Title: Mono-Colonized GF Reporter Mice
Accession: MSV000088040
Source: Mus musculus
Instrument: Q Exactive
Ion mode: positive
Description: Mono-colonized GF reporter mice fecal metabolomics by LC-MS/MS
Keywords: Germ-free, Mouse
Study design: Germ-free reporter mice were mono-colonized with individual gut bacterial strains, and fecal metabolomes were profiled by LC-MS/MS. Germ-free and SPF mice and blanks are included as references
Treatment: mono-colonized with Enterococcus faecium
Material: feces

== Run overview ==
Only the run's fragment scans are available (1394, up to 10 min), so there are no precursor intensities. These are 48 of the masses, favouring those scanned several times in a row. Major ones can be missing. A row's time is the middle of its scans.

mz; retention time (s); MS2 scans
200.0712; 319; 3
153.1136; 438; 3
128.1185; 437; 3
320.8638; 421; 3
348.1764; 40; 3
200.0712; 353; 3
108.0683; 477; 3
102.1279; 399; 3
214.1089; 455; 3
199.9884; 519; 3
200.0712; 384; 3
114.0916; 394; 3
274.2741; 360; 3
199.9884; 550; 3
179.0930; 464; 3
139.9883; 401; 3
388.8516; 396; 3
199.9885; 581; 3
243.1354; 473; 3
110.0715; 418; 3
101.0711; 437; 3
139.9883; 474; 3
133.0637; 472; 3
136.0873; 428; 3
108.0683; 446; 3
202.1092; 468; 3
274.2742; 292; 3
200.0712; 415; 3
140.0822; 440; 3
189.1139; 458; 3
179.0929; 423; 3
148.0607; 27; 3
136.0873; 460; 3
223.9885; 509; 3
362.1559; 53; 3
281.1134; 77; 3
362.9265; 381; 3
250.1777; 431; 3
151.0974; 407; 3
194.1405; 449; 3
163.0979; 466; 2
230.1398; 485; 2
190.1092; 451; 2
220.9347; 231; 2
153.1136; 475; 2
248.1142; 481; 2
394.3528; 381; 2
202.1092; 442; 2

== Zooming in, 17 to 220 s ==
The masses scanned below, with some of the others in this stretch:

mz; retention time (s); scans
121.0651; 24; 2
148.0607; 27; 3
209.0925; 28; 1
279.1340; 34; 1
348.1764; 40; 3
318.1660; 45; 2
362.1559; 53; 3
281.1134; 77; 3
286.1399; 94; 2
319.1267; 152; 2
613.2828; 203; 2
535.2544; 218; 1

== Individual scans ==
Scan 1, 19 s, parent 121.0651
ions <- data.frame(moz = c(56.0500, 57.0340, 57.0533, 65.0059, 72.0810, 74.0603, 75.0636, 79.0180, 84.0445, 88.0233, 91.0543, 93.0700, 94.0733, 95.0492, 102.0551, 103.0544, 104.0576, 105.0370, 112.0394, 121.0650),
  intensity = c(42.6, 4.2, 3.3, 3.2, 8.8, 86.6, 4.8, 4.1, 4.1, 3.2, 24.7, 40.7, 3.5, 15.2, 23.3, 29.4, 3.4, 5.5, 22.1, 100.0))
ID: Composition C8H9O+; not identified further.

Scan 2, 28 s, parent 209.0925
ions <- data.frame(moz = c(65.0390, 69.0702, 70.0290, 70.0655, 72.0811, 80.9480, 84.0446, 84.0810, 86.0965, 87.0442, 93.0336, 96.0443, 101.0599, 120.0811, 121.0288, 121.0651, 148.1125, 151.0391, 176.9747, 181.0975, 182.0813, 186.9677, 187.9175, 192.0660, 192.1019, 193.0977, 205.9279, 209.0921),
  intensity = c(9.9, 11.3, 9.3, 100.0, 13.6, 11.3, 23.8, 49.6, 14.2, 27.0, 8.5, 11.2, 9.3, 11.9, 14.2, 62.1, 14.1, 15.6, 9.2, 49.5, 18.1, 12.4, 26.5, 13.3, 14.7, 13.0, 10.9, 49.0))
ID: [M+H]+ of C10H12N2O3, probably Allobarbital, C=CCC1(CC=C)C(=O)NC(=O)NC1=O.
Ranked candidates for C10H12N2O3 [M+H]+: Allobarbital, C=CCC1(CC=C)C(=O)NC(=O)NC1=O 0.78; 1,7-diazatricyclo[7.3.0.03,7]dodecane-2,6,8-trione, O=C1C2CCC(=O)N2C(=O)C2CCCN12 0.06; N'-[2-(4-hydroxyphenyl)ethyl]oxamide, NC(=O)C(=O)NCCc1ccc(O)cc1 0.03; something else 0.13
Annotated peaks: m/z 65.0390 C5H5+; m/z 69.0702 C5H9+; m/z 70.0290 C3H4NO+; m/z 70.0655 C4H8N+; m/z 72.0811 C4H10N+; m/z 84.0446 C4H6NO+; m/z 84.0810 C5H10N+; m/z 87.0442 C4H7O2+; m/z 93.0336 C6H5O+; m/z 96.0443 C5H6NO+; m/z 101.0599 C5H9O2+; m/z 120.0811 C8H10N+; m/z 121.0288 C7H5O2+; m/z 121.0651 C8H9O+; m/z 151.0391 C8H7O3+; m/z 181.0975 C9H13N2O2+; m/z 182.0813 C9H12NO3+; m/z 192.0660 C10H10NO3+; m/z 209.0921 C10H13N2O3+ (precursor)

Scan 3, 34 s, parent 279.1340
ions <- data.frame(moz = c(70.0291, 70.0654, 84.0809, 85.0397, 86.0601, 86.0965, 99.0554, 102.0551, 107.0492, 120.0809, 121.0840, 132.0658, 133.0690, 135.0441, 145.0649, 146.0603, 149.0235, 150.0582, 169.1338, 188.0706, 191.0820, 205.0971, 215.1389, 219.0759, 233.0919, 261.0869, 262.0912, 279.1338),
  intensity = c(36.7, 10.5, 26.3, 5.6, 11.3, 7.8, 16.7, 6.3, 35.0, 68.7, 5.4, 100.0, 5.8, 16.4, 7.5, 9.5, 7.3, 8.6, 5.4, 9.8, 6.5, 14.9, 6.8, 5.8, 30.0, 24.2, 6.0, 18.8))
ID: Tentatively tyrosyl-proline, NC(Cc1ccc(O)cc1)C(=O)N1CCCC1C(=O)O or a related isomer (C14H18N2O4, [M+H]+). Likely class: Carboxylic acids and derivatives. A better scan would help confirm this.
Ranked candidates for C14H18N2O4 [M+H]+: tyrosyl-proline, NC(Cc1ccc(O)cc1)C(=O)N1CCCC1C(=O)O 0.31; something else 0.69
Annotated peaks: m/z 70.0291 C3H4NO+; m/z 70.0654 C4H8N+; m/z 84.0809 C5H10N+; m/z 85.0397 C3H5N2O+; m/z 86.0601 C4H8NO+; m/z 86.0965 C5H12N+; m/z 99.0554 C4H7N2O+; m/z 102.0551 C4H8NO2+; m/z 107.0492 C7H7O+; m/z 120.0809 C8H10N+; m/z 132.0658 C5H10NO3+; m/z 135.0441 C8H7O2+; m/z 145.0649 C10H9O+; m/z 146.0603 C9H8NO+; m/z 149.0235 C8H5O3+; m/z 188.0706 C11H10NO2+; m/z 191.0820 C10H11N2O2+; m/z 205.0971 C11H13N2O2+; m/z 219.0759 C11H11N2O3+; m/z 233.0919 C12H13N2O3+; m/z 279.1338 C14H19N2O4+ (precursor)

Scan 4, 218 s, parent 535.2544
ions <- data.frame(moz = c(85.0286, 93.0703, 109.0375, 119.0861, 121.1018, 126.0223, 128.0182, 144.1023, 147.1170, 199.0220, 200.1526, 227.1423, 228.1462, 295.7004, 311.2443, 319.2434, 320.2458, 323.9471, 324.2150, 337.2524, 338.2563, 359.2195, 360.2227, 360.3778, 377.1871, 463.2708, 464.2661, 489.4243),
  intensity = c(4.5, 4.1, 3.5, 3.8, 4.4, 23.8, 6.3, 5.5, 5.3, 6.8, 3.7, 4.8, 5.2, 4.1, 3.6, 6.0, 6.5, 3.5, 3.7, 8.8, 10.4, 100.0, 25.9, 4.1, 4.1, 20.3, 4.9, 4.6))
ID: Low-mass fragments fit 147.1170 C11H15+, 144.1023 C7H14NO2+. Formula: undetermined. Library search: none.

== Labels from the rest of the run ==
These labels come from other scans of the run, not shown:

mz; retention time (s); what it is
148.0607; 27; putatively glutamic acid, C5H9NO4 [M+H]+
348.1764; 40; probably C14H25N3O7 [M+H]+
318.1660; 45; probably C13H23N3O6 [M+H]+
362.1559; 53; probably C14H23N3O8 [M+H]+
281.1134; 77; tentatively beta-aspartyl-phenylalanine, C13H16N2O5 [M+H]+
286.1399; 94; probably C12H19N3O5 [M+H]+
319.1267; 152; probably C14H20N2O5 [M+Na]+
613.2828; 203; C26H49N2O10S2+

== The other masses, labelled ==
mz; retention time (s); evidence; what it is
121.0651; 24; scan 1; probably C8H9O+
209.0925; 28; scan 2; likely Allobarbital, C10H12N2O3 [M+H]+
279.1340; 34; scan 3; tentatively tyrosyl-proline or an isomer, C14H18N2O4 [M+H]+
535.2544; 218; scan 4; no label